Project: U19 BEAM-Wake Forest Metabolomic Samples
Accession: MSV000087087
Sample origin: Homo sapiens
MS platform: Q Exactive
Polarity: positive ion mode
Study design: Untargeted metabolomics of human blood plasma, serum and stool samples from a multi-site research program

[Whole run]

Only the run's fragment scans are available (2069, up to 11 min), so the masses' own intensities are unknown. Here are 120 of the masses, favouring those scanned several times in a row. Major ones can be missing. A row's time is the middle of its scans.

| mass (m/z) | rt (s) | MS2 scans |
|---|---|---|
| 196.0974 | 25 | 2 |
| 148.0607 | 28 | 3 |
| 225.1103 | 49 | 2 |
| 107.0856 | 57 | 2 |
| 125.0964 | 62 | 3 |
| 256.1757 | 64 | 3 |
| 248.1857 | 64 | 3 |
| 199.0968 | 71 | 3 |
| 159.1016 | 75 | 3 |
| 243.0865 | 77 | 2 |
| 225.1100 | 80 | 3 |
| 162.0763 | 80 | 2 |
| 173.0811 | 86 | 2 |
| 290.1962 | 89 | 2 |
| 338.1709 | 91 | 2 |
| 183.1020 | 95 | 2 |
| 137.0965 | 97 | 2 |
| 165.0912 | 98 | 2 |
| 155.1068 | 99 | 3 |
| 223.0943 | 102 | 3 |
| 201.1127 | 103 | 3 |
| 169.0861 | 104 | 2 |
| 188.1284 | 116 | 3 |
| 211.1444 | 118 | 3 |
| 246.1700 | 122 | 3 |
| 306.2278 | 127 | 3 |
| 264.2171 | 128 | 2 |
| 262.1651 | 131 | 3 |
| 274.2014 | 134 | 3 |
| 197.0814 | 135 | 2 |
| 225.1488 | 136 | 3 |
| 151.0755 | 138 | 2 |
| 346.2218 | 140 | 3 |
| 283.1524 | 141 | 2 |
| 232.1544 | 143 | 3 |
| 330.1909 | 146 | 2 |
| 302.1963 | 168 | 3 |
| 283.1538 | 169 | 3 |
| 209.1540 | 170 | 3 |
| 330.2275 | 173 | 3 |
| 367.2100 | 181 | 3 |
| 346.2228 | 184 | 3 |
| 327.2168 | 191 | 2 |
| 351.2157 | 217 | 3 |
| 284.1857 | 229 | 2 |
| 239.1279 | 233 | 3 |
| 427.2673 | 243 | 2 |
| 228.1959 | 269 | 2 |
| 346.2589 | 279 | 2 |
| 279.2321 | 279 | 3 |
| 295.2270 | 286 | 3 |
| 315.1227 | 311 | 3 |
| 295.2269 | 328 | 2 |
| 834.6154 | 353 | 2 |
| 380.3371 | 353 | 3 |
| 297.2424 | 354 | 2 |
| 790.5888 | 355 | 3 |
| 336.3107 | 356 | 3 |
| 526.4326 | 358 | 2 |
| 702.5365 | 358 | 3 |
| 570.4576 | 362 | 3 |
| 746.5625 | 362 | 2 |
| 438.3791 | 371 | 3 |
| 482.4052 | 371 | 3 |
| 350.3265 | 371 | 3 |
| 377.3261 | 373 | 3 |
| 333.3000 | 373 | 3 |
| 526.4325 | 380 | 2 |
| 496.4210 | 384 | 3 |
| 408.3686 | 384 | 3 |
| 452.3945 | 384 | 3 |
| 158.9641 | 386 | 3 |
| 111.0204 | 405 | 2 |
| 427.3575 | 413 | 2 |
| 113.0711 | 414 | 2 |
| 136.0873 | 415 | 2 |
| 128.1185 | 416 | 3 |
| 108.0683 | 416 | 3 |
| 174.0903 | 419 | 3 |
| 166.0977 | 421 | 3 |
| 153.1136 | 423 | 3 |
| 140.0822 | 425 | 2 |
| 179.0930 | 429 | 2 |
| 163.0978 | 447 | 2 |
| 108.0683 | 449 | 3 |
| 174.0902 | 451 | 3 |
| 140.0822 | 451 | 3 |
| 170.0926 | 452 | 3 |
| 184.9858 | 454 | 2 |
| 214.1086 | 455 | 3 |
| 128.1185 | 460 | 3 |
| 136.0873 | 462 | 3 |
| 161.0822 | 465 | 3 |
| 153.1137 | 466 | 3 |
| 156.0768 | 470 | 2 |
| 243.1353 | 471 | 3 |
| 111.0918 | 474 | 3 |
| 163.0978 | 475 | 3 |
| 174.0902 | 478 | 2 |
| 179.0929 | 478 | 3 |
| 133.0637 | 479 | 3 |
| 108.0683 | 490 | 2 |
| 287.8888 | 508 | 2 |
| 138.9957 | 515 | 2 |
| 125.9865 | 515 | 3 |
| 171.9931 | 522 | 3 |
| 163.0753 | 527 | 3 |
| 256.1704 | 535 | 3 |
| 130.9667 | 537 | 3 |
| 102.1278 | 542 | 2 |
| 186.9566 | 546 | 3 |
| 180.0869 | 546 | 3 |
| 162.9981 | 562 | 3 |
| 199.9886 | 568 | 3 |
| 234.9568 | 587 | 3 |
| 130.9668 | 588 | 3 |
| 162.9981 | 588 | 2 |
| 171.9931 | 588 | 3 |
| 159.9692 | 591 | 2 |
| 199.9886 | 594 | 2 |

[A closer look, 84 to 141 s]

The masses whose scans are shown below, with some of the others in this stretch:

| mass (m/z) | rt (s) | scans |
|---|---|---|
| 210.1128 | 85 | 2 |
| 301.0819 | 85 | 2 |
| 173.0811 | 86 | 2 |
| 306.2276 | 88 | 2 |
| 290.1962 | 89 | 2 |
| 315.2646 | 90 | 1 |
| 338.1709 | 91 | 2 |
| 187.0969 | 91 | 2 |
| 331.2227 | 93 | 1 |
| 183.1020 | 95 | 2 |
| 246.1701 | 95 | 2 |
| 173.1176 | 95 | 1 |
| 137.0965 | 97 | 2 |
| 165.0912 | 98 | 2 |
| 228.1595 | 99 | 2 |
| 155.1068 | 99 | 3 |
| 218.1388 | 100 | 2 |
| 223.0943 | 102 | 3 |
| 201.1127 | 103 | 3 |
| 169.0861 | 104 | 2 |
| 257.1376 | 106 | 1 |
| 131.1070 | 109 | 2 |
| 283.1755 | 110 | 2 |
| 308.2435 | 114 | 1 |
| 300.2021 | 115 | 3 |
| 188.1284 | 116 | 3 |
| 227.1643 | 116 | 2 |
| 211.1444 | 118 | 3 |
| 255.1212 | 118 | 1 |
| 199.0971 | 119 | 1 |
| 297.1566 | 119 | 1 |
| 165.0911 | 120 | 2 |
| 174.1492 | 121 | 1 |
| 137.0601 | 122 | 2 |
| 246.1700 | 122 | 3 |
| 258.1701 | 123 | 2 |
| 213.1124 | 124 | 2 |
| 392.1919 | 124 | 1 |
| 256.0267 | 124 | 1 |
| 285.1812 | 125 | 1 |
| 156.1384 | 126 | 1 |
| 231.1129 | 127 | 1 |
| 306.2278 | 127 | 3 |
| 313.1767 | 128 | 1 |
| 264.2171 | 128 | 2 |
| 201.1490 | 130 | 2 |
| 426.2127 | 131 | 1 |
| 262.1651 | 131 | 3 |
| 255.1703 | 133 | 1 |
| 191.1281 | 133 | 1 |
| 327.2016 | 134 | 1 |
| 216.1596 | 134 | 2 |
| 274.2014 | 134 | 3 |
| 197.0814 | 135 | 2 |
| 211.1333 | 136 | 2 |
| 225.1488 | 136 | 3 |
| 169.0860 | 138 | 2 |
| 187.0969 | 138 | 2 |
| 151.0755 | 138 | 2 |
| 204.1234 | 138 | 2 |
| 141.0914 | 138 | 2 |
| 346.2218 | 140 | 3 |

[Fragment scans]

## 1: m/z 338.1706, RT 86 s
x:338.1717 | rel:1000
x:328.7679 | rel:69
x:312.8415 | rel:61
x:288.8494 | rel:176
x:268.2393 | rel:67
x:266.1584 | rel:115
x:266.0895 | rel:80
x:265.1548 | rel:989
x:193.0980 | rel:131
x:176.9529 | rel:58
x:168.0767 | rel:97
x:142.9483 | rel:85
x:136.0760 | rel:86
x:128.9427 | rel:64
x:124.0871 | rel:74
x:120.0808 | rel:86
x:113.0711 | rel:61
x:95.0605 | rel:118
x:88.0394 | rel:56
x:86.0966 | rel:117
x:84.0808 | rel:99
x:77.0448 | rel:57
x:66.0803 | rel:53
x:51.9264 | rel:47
Small ions: 168.0767 C7H10N3O2+, 136.0760 C8H10NO+, 124.0871 C6H10N3+, 120.0808 C8H10N+, 113.0711 C5H9N2O+, 95.0605 C5H7N2+, 88.0394 C3H6NO2+, 86.0966 C5H12N+, 84.0808 C5H10N+.

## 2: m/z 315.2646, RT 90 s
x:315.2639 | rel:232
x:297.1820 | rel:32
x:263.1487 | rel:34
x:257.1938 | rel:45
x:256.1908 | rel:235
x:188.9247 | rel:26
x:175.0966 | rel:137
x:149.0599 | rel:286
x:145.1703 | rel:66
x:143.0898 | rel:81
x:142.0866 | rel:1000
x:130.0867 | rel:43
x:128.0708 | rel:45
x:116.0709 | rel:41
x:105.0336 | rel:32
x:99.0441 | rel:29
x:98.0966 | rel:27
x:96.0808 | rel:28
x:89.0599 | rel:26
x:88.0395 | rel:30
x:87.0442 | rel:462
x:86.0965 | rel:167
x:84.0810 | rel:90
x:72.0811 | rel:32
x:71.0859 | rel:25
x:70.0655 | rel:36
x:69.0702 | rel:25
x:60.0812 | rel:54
Ion formula probably C17H35N2O3+. Confidence 0.58.
Peak formulas, by exact mass: 60.0812 = C3H10N+; 84.0810 = C5H10N+; 86.0965 = C5H12N+; 87.0442 = C4H7O2+; 116.0709 = C5H10NO2+; 128.0708 = C6H10NO2+; 130.0867 = C6H12NO2+; 142.0866 = C7H12NO2+; 145.1703 = C8H21N2+; 149.0599 = C9H9O2+; 256.1908 = C14H26NO3+ (loss of C3H9N); 315.2639 = C17H35N2O3+ (precursor)

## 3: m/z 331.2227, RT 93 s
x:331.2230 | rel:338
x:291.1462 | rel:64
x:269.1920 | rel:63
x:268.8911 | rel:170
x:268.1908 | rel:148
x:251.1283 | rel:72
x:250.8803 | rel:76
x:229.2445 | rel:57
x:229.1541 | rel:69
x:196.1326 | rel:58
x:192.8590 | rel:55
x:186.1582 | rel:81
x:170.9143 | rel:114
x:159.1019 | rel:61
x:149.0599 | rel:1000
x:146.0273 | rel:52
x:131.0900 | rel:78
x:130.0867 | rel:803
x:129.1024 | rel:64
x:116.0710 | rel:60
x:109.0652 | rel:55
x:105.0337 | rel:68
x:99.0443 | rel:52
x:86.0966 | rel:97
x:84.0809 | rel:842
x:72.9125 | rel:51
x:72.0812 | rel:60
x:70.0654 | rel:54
Ion formula probably C16H31N2O5+. A better scan would help confirm this. Confidence 0.71.
Peak formulas, by exact mass: 70.0654 = C4H8N+; 72.0812 = C4H10N+; 84.0809 = C5H10N+; 86.0966 = C5H12N+; 99.0443 = C5H7O2+; 105.0337 = C7H5O+; 109.0652 = C7H9O+; 116.0710 = C5H10NO2+; 129.1024 = C6H13N2O+; 130.0867 = C6H12NO2+; 149.0599 = C9H9O2+; 159.1019 = C8H15O3+; 196.1326 = C11H18NO2+; 229.1541 = C11H21N2O3+; 268.1908 = C15H26NO3+ (loss of CH5NO2); 331.2230 = C16H31N2O5+ (precursor)

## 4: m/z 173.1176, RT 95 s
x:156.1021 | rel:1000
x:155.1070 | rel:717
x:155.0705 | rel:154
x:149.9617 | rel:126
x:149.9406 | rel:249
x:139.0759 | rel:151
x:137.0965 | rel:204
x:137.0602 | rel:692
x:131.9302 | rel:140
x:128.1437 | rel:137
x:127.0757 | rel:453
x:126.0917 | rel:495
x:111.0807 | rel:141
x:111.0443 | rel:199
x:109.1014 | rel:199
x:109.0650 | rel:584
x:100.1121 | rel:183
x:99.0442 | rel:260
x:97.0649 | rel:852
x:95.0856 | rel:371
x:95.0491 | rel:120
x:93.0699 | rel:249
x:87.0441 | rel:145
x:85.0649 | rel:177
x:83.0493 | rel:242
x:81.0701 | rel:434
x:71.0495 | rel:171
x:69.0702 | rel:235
C9H17O3+; most likely C9H16O3 as [M+H]+. No structure assigned. Confidence 0.96.
Peak formulas, by exact mass: 69.0702 = C5H9+; 71.0495 = C4H7O+; 81.0701 = C6H9+ (loss of C3H8O3); 83.0493 = C5H7O+ (loss of C4H10O2); 85.0649 = C5H9O+ (loss of C4H8O2); 87.0441 = C4H7O2+ (loss of C5H10O); 93.0699 = C7H9+; 95.0491 = C6H7O+; 95.0856 = C7H11+ (loss of C2H6O3); 97.0649 = C6H9O+ (loss of C3H8O2); 99.0442 = C5H7O2+ (loss of C4H10O); 109.0650 = C7H9O+; 109.1014 = C8H13+ (loss of CH2O2 + H2O); 111.0443 = C6H7O2+; 111.0807 = C7H11O+ (loss of C2H6O2); 127.0757 = C7H11O2+ (loss of C2H6O); 137.0965 = C9H13O+ (loss of 2 H2O); 139.0759 = C8H11O2+; 155.1070 = C9H15O2+ (loss of H2O)

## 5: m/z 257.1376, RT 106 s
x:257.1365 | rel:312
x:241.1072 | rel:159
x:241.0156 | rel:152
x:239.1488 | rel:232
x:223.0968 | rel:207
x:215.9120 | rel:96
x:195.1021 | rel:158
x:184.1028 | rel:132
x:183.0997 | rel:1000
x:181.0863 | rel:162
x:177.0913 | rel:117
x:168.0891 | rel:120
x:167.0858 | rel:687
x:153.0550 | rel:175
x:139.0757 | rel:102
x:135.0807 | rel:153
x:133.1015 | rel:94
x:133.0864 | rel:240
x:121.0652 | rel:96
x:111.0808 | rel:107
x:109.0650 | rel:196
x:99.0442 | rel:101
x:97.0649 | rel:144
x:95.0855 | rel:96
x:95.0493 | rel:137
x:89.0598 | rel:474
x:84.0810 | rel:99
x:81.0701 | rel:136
Precursor loses C6H10O4 to 111.0808. Small ions: 153.0550 C8H9O3+, 139.0757 C8H11O2+, 135.0807 C9H11O+, 133.1015 C10H13+, 133.0864 C6H13O3+, 121.0652 C8H9O+, 111.0808 C7H11O+, 109.0650 C7H9O+, 99.0442 C5H7O2+, 97.0649 C6H9O+, 95.0855 C7H11+, 95.0493 C6H7O+, 89.0598 C4H9O2+, 84.0810 C5H10N+, 81.0701 C6H9+.

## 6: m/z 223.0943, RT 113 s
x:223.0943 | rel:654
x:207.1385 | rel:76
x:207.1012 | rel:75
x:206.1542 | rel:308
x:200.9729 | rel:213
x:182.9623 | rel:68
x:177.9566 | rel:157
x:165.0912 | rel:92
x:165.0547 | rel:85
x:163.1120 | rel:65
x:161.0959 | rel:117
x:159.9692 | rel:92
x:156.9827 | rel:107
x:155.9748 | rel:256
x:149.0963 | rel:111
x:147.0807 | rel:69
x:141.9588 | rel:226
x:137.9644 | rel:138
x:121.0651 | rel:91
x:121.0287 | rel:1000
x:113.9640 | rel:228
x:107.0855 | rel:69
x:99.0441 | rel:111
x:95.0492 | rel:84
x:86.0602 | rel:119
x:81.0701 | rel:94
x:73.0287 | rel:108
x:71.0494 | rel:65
Ion formula probably C10H16NaO4+. A better scan would help confirm this.

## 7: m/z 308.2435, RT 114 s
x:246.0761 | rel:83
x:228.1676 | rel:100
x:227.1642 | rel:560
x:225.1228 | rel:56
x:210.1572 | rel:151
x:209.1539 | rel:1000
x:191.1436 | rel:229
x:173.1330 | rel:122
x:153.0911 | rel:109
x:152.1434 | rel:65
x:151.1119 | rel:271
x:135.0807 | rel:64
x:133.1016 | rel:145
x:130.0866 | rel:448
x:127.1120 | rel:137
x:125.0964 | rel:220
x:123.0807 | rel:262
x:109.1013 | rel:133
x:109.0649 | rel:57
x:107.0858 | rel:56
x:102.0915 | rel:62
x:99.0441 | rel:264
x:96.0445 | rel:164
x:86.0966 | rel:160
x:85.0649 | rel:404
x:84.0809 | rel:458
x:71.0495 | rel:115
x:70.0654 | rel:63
Ion formula probably C15H34NO5+. Confidence 0.77.
Peak formulas, by exact mass: 71.0495 = C4H7O+; 85.0649 = C5H9O+; 99.0441 = C5H7O2+; 107.0858 = C8H11+; 109.0649 = C7H9O+; 109.1013 = C8H13+; 123.0807 = C8H11O+; 125.0964 = C8H13O+; 127.1120 = C8H15O+; 133.1016 = C10H13+; 135.0807 = C9H11O+; 151.1119 = C10H15O+; 152.1434 = C10H18N+; 153.0911 = C9H13O2+; 191.1436 = C13H19O+; 209.1539 = C13H21O2+; 227.1642 = C13H23O3+

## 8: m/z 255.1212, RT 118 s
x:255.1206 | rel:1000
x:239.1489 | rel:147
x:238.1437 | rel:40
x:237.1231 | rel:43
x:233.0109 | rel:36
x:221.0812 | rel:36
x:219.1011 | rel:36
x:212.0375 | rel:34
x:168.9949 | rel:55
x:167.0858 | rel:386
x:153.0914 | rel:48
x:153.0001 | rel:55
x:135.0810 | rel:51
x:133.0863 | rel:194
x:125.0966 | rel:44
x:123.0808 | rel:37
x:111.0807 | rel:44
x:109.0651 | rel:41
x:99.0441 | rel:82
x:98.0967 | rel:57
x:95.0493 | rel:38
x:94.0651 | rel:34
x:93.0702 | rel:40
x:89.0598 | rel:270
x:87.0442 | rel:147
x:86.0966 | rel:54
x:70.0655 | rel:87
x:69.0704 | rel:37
Small ions: 153.0914 C9H13O2+, 133.0863 C6H13O3+, 125.0966 C8H13O+, 123.0808 C8H11O+, 111.0807 C7H11O+, 109.0651 C7H9O+, 99.0441 C5H7O2+, 98.0967 C6H12N+, 95.0493 C6H7O+, 94.0651 C6H8N+, 93.0702 C7H9+, 89.0598 C4H9O2+, 87.0442 C4H7O2+, 86.0966 C5H12N+, 70.0655 C4H8N+, 69.0704 C5H9+.

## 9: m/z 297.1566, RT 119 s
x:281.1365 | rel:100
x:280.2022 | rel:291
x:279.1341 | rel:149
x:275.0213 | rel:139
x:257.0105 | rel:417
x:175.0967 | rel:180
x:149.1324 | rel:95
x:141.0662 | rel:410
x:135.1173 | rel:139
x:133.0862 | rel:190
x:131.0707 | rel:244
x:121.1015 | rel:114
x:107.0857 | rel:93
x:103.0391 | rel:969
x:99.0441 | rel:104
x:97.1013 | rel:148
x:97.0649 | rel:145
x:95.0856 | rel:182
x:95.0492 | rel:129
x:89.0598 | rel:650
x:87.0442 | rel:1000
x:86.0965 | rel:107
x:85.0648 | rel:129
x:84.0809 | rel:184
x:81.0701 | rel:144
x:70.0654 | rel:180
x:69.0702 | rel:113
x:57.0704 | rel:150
Reads as magnesium adduct ion (MgC17H23NO2+). A better scan would help confirm this. Confidence 0.76.

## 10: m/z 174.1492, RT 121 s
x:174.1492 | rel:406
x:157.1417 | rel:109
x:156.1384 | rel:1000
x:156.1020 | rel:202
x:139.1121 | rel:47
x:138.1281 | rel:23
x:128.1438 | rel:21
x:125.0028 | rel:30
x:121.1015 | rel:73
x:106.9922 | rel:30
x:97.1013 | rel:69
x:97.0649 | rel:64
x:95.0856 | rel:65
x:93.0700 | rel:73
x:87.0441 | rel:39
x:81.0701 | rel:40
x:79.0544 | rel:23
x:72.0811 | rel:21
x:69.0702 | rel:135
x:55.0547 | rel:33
Tentatively 9-aminononanoic acid, NCCCCCCCCC(=O)O (C9H19NO2, [M+H]+). Confidence 0.67.
Peak formulas, by exact mass: 69.0702 = C5H9+; 81.0701 = C6H9+; 93.0700 = C7H9+; 95.0856 = C7H11+; 97.0649 = C6H9O+; 97.1013 = C7H13+ (loss of C2H7NO2); 121.1015 = C9H13+ (loss of 2 H2O + NH3); 139.1121 = C9H15O+ (loss of H2O + NH3); 156.1384 = C9H18NO+ (loss of H2O); 174.1492 = C9H20NO2+ (precursor)
Possible structures for C9H19NO2 [M+H]+ (probability): 9-aminononanoic acid, NCCCCCCCCC(=O)O: 0.67; none of these: 0.33

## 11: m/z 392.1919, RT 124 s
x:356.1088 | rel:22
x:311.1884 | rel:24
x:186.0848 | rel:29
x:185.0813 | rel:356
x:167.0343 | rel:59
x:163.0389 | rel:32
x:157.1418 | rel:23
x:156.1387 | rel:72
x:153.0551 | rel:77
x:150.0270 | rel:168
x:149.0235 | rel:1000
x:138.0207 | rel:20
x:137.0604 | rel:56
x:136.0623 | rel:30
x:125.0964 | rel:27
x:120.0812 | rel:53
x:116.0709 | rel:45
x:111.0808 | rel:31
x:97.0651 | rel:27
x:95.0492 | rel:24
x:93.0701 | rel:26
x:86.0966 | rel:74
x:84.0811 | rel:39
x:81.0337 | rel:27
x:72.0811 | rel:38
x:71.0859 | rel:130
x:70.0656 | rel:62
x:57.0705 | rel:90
Ion formula probably C17H30NO9+. Confidence 0.60.
Peak formulas, by exact mass: 57.0705 = C4H9+; 71.0859 = C5H11+; 137.0604 = C8H9O2+; 149.0235 = C8H5O3+; 153.0551 = C8H9O3+; 156.1387 = C9H18NO+; 167.0343 = C8H7O4+; 185.0813 = C9H13O4+

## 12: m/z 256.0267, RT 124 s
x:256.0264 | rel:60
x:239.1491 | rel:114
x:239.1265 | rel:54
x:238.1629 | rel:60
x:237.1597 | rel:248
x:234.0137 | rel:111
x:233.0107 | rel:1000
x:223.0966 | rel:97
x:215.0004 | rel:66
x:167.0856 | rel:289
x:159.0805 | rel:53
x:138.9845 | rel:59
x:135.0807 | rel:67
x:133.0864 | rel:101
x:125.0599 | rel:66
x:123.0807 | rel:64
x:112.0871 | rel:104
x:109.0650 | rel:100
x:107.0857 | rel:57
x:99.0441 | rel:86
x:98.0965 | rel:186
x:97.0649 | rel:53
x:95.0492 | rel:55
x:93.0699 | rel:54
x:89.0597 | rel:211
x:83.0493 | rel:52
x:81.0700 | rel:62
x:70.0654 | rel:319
Reads as iron adduct ion (FeC9H14NO4+). A better scan would help confirm this. Confidence 0.82.

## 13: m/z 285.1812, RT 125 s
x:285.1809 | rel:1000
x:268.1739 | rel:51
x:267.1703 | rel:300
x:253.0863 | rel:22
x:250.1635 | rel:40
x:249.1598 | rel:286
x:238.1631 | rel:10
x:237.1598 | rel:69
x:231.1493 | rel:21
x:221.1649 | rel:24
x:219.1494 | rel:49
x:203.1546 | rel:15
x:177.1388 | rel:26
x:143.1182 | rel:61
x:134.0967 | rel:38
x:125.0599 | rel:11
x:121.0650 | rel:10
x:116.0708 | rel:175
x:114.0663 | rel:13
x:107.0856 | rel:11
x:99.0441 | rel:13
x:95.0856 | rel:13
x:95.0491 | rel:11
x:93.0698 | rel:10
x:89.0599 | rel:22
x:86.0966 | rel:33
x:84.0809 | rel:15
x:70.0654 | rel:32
Ion formula probably C14H25N2O4+. Confidence 0.82.
Peak formulas, by exact mass: 70.0654 = C4H8N+; 84.0809 = C5H10N+; 86.0966 = C5H12N+; 95.0856 = C7H11+; 99.0441 = C5H7O2+; 116.0708 = C5H10NO2+; 134.0967 = C9H12N+; 143.1182 = C7H15N2O+; 177.1388 = C11H17N2+; 203.1546 = C13H19N2+; 219.1494 = C13H19N2O+; 221.1649 = C13H21N2O+ (loss of CH2O2 + H2O); 231.1493 = C14H19N2O+ (loss of 3 H2O); 237.1598 = C13H21N2O2+ (loss of CH4O2); 249.1598 = C14H21N2O2+ (loss of 2 H2O); 267.1703 = C14H23N2O3+ (loss of H2O); 285.1809 = C14H25N2O4+ (precursor)

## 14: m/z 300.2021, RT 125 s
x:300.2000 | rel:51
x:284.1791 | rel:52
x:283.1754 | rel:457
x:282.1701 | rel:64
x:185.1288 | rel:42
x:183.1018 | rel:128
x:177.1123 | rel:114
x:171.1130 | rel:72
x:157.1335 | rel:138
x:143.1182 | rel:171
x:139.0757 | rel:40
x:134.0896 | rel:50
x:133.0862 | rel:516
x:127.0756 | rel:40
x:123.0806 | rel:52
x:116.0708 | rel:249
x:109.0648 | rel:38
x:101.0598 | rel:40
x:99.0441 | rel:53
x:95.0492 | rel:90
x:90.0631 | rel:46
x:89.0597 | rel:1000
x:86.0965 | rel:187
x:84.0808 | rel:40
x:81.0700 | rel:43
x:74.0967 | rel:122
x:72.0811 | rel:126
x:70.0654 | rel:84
The ion is C12H30NO7+. Confidence 1.00. Class: Organooxygen compounds.
Peak formulas, by exact mass: 81.0700 = C6H9+; 89.0597 = C4H9O2+; 95.0492 = C6H7O+; 99.0441 = C5H7O2+; 101.0598 = C5H9O2+; 123.0806 = C8H11O+; 127.0756 = C7H11O2+; 133.0862 = C6H13O3+; 183.1018 = C10H15O3+; 283.1754 = C12H27O7+ (loss of NH3); 300.2000 = C12H30NO7+ (precursor)

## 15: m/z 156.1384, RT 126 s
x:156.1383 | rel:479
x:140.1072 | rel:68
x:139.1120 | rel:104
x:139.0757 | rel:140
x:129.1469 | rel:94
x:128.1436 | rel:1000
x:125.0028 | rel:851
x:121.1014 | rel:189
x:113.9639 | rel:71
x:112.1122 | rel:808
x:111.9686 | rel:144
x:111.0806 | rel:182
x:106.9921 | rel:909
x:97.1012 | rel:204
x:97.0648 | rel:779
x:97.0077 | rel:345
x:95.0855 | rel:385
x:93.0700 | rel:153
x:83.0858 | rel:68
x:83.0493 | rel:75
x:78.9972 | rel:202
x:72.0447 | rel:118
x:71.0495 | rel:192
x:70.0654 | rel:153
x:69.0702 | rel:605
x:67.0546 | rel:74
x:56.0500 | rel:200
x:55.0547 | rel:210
Comes out with scan 10, and the two masses fit one molecule, C9H19NO2, as [M+H]+ there and [M+H-H2O]+ here. That would make the ion C9H18NO+.
Peak formulas, by exact mass: 55.0547 = C4H7+; 56.0500 = C3H6N+; 67.0546 = C5H7+ (loss of C4H11NO); 69.0702 = C5H9+ (loss of C4H9NO); 70.0654 = C4H8N+ (loss of C5H10O); 71.0495 = C4H7O+ (loss of C5H11N); 72.0447 = C3H6NO+ (loss of C6H12); 83.0493 = C5H7O+ (loss of C4H11N); 83.0858 = C6H11+ (loss of C3H7NO); 93.0700 = C7H9+; 95.0855 = C7H11+ (loss of C2H7NO); 97.0648 = C6H9O+ (loss of C3H9N); 97.1012 = C7H13+ (loss of C2H5NO); 111.0806 = C7H11O+ (loss of C2H7N); 112.1122 = C7H14N+ (loss of C2H4O); 121.1014 = C9H13+ (loss of H2O + NH3); 128.1436 = C8H18N+ (loss of CO); 139.1120 = C9H15O+ (loss of NH3); 140.1072 = C8H14NO+ (loss of CH4); 156.1383 = C9H18NO+ (precursor)

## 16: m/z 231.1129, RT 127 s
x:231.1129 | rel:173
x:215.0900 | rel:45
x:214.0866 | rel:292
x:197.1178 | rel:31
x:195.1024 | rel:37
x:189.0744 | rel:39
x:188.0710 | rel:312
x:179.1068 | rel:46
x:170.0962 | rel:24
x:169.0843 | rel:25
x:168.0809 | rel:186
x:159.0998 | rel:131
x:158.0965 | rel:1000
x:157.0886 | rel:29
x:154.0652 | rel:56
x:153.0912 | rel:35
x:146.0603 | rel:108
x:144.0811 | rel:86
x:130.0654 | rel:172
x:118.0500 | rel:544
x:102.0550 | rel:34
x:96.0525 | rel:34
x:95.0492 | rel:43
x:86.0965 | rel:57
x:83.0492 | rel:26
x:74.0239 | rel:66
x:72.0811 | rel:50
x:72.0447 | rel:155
Tentatively Tetrahydroharman-3-carboxylic acid, CC1NC(C(=O)O)Cc2c1[nH]c1ccccc21 (C13H14N2O2, [M+H]+). Confidence 0.53. Class: Harmala alkaloids.
Peak formulas, by exact mass: 72.0447 = C3H6NO+; 72.0811 = C4H10N+; 74.0239 = C2H4NO2+; 95.0492 = C6H7O+; 130.0654 = C9H8N+; 144.0811 = C10H10N+ (loss of C3H5NO2); 146.0603 = C9H8NO+ (loss of C4H7NO); 154.0652 = C11H8N+ (loss of C2H7NO2); 158.0965 = C11H12N+ (loss of C2H3NO2); 168.0809 = C12H10N+ (loss of CH5NO2); 188.0710 = C11H10NO2+ (loss of C2H5N); 214.0866 = C13H12NO2+ (loss of NH3); 231.1129 = C13H15N2O2+ (precursor)
Possible structures for C13H14N2O2 [M+H]+ (probability): Tetrahydroharman-3-carboxylic acid, CC1NC(C(=O)O)Cc2c1[nH]c1ccccc21: 0.53; none of these: 0.47

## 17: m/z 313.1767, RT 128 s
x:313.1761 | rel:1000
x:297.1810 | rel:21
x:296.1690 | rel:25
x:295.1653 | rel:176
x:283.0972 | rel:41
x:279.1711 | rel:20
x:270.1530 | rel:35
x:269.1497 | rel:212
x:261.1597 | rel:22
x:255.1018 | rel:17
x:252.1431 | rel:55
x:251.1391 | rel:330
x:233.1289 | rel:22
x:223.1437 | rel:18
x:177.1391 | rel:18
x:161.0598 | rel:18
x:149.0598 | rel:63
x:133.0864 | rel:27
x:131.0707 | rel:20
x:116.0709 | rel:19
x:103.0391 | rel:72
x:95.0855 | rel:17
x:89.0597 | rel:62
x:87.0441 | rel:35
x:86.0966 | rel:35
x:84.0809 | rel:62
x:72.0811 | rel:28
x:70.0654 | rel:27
Ion formula probably C15H25N2O5+. Another ion of the same compound would help confirm this. Confidence 0.57.
Peak formulas, by exact mass: 70.0654 = C4H8N+; 72.0811 = C4H10N+; 84.0809 = C5H10N+; 86.0966 = C5H12N+; 87.0441 = C4H7O2+; 89.0597 = C4H9O2+; 95.0855 = C7H11+; 103.0391 = C4H7O3+; 116.0709 = C5H10NO2+; 131.0707 = C6H11O3+; 133.0864 = C6H13O3+; 149.0598 = C9H9O2+; 161.0598 = C10H9O2+; 177.1391 = C11H17N2+; 223.1437 = C12H19N2O2+ (loss of C3H6O3); 233.1289 = C13H17N2O2+; 251.1391 = C13H19N2O3+ (loss of C2H6O2); 269.1497 = C13H21N2O4+ (loss of C2H4O); 295.1653 = C15H23N2O4+ (loss of H2O); 313.1761 = C15H25N2O5+ (precursor)

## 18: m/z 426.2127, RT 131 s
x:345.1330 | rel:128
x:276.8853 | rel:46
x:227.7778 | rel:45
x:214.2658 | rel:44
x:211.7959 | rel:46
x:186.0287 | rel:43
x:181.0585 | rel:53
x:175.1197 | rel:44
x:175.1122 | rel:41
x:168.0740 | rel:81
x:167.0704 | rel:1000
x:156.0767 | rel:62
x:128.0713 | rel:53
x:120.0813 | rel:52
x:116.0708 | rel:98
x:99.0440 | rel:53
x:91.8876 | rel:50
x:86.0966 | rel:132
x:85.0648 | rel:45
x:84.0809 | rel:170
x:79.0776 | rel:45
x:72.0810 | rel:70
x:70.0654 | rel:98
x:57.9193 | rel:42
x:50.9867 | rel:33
C21H32NO8+; most likely C21H28O8 as [M+NH4]+. No structure assigned. Confidence 0.90.
Peak formulas, by exact mass: 85.0648 = C5H9O+; 99.0440 = C5H7O2+; 167.0704 = C9H11O3+; 175.1122 = C12H15O+; 345.1330 = C19H21O6+

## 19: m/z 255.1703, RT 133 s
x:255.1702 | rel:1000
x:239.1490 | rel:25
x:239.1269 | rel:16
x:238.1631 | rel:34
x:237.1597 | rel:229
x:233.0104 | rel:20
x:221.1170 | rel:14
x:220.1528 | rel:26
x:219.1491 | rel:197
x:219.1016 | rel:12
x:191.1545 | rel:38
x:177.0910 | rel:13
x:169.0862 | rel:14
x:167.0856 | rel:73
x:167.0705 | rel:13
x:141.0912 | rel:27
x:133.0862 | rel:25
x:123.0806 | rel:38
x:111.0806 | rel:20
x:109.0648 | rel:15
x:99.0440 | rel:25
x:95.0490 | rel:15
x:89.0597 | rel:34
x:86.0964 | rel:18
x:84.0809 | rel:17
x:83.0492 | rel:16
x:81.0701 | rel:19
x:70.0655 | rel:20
Ion formula probably C13H23N2O3+. Confidence 0.85.
Peak formulas, by exact mass: 70.0655 = C4H8N+; 81.0701 = C6H9+; 83.0492 = C5H7O+; 84.0809 = C5H10N+; 86.0964 = C5H12N+; 95.0490 = C6H7O+; 99.0440 = C5H7O2+; 109.0648 = C7H9O+; 111.0806 = C7H11O+; 123.0806 = C8H11O+; 141.0912 = C8H13O2+; 167.0705 = C9H11O3+ (loss of C4H12N2); 169.0862 = C9H13O3+ (loss of C4H10N2); 177.0910 = C11H13O2+; 191.1545 = C12H19N2+ (loss of CH2O2 + H2O); 219.1491 = C13H19N2O+ (loss of 2 H2O); 237.1597 = C13H21N2O2+ (loss of H2O); 255.1702 = C13H23N2O3+ (precursor)

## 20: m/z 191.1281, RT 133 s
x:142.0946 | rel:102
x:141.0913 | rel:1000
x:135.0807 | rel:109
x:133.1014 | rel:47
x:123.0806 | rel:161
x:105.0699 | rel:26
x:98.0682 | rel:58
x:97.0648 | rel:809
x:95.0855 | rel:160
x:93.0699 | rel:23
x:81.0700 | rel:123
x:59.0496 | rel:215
C9H19O4+; most likely C9H18O4 as [M+H]+. No structure assigned. Confidence 0.96.
Peak formulas, by exact mass: 59.0496 = C3H7O+; 81.0700 = C6H9+; 95.0855 = C7H11+; 97.0648 = C6H9O+; 123.0806 = C8H11O+; 141.0913 = C8H13O2+
Possible structures for C9H18O4 [M+H]+ (probability): 2-(methoxymethyl)-4,6-dimethyloxane-3,5-diol, COCC1OC(C)C(O)C(C)C1O: 0.04; methyl (6S)-6,8-dihydroxyoctanoate, COC(=O)CCCCC(O)CCO: 0.04; 2-(methoxymethyl)-5,6-dimethyloxane-3,4-diol, COCC1OC(C)C(C)C(O)C1O: 0.04; none of these: 0.88

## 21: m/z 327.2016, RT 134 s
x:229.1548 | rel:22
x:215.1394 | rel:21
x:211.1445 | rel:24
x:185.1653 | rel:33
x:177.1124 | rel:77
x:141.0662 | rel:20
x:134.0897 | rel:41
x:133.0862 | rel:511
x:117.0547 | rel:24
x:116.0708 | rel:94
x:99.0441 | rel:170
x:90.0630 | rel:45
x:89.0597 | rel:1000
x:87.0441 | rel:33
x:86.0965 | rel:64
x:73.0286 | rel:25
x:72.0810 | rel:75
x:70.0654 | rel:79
[M+H]+ of C14H30O8: heptaethylene glycol, OCCOCCOCCOCCOCCOCCOCCO. Confidence 0.97. Class: Organooxygen compounds.
Peak formulas, by exact mass: 89.0597 = C4H9O2+ (*CCOCCO); 99.0441 = C5H7O2+; 133.0862 = C6H13O3+ (*CCOCCOCCO); 177.1124 = C8H17O4+ (*CCOCCOCCOCCO)
Possible structures for C14H30O8 [M+H]+ (probability): heptaethylene glycol, OCCOCCOCCOCCOCCOCCOCCO: 0.97; none of these: 0.03

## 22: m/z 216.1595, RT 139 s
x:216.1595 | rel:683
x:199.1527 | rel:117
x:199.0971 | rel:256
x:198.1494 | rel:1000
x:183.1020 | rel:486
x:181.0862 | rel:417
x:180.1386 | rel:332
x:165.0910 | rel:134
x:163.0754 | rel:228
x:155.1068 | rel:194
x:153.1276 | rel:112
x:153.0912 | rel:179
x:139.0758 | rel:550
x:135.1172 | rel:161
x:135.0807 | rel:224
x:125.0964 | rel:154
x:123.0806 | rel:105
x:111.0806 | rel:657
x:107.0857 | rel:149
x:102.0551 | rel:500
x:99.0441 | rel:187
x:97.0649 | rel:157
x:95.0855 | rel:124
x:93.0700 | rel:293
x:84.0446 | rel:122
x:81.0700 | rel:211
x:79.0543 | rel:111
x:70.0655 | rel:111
C11H22NO3+; most likely C11H21NO3 as [M+H]+. No structure assigned. Confidence 0.74.
Peak formulas, by exact mass: 70.0655 = C4H8N+; 79.0543 = C6H7+; 81.0700 = C6H9+; 84.0446 = C4H6NO+; 93.0700 = C7H9+; 95.0855 = C7H11+; 97.0649 = C6H9O+; 99.0441 = C5H7O2+; 102.0551 = C4H8NO2+; 107.0857 = C8H11+; 111.0806 = C7H11O+; 123.0806 = C8H11O+; 125.0964 = C8H13O+ (loss of C3H9NO2); 135.0807 = C9H11O+; 135.1172 = C10H15+; 139.0758 = C8H11O2+; 153.0912 = C9H13O2+; 153.1276 = C10H17O+ (loss of CH5NO2); 155.1068 = C9H15O2+ (loss of C2H7NO); 180.1386 = C11H18NO+ (loss of 2 H2O); 198.1494 = C11H20NO2+ (loss of H2O); 216.1595 = C11H22NO3+ (precursor)

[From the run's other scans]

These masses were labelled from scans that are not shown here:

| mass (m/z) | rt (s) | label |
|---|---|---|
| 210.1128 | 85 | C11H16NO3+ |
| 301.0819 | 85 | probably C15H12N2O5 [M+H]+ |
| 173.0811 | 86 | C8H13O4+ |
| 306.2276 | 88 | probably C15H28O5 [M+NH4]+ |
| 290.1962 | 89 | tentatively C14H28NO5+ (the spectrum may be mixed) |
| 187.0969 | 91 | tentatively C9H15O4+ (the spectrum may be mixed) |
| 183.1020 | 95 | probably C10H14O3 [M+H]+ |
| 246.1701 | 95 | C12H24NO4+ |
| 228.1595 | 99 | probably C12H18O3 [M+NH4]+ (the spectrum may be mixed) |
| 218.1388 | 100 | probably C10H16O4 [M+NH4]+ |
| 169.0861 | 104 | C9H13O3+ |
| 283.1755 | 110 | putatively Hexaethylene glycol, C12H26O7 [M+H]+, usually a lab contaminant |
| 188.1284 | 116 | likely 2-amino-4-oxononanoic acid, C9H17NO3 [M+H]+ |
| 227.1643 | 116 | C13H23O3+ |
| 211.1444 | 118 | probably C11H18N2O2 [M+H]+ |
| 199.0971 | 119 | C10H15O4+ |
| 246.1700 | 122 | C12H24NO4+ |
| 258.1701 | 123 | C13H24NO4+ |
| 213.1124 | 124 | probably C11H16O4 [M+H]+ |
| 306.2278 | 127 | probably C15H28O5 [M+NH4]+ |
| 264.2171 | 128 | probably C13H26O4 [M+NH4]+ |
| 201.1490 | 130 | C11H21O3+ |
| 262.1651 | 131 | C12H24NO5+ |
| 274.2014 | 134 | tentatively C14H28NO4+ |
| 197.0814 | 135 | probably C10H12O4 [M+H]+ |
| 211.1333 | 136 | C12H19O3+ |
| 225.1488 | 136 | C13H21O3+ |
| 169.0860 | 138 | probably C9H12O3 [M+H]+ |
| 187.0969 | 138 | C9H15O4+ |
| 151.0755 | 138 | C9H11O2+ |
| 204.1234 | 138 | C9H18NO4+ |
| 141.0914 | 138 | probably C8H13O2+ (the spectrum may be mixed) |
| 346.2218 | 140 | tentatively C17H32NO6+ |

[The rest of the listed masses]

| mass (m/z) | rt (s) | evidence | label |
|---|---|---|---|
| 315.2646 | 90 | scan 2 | tentatively C17H35N2O3+ |
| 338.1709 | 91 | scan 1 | unknown |
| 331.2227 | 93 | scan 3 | tentatively C16H31N2O5+ |
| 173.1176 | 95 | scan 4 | probably C9H16O3 [M+H]+ |
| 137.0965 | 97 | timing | probably [M+H-2H2O]+ of the molecule that gives 173.1176 (C9H16O3) |
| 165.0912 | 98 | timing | probably [M+H-H2O]+ of the molecule that gives 183.1020 (C10H14O3) |
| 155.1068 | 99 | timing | probably [M+H-H2O]+ of the molecule that gives 173.1176 (C9H16O3) |
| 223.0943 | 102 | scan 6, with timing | probably [M+Na]+ of the molecule that gives 218.1388 (C10H16O4) |
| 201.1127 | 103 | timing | probably [M+H]+ of the molecule that gives 218.1388 (C10H16O4) |
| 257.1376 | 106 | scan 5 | unknown |
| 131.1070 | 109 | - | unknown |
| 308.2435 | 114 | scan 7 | tentatively C15H34NO5+ |
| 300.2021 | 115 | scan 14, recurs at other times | C12H30NO7+ (perhaps background, or a peak's tail) |
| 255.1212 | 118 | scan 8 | unknown |
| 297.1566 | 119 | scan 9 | probably a magnesium adduct ion |
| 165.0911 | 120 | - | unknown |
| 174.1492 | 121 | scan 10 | tentatively 9-aminononanoic acid, C9H19NO2 [M+H]+ |
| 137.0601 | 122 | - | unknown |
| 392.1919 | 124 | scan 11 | tentatively C17H30NO9+ |
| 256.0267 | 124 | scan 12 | probably an iron adduct ion |
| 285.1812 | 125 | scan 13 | tentatively C14H25N2O4+ |
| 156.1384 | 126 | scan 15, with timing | probably [M+H-H2O]+ of the molecule that gives 174.1492 (tentatively 9-aminononanoic acid) |
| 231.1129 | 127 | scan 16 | tentatively Tetrahydroharman-3-carboxylic acid, C13H14N2O2 [M+H]+ |
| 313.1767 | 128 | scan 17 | tentatively C15H25N2O5+ |
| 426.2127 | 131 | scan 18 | probably C21H28O8 [M+NH4]+ |
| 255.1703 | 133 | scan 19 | tentatively C13H23N2O3+ |
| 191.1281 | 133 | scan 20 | probably C9H18O4 [M+H]+ |
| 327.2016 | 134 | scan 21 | heptaethylene glycol, C14H30O8 [M+H]+, usually a lab contaminant |
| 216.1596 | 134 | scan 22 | probably C11H21NO3 [M+H]+ |

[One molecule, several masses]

- At 95 s, 2 masses probably come from one molecule, C10H14O3: 183.1020 [M+H]+ and 165.0912 [M+H-H2O]+.
- At 95 s, 3 masses probably come from one molecule, C9H16O3: 173.1176 [M+H]+, 155.1068 [M+H-H2O]+ and 137.0965 [M+H-2H2O]+.
- At 100 s, 3 masses probably come from one molecule, C10H16O4: 218.1388 [M+NH4]+, 201.1127 [M+H]+ and 223.0943 [M+Na]+.
- At 121 s, 2 masses probably come from one molecule, tentatively 9-aminononanoic acid (C9H19NO2): 174.1492 [M+H]+ and 156.1384 [M+H-H2O]+.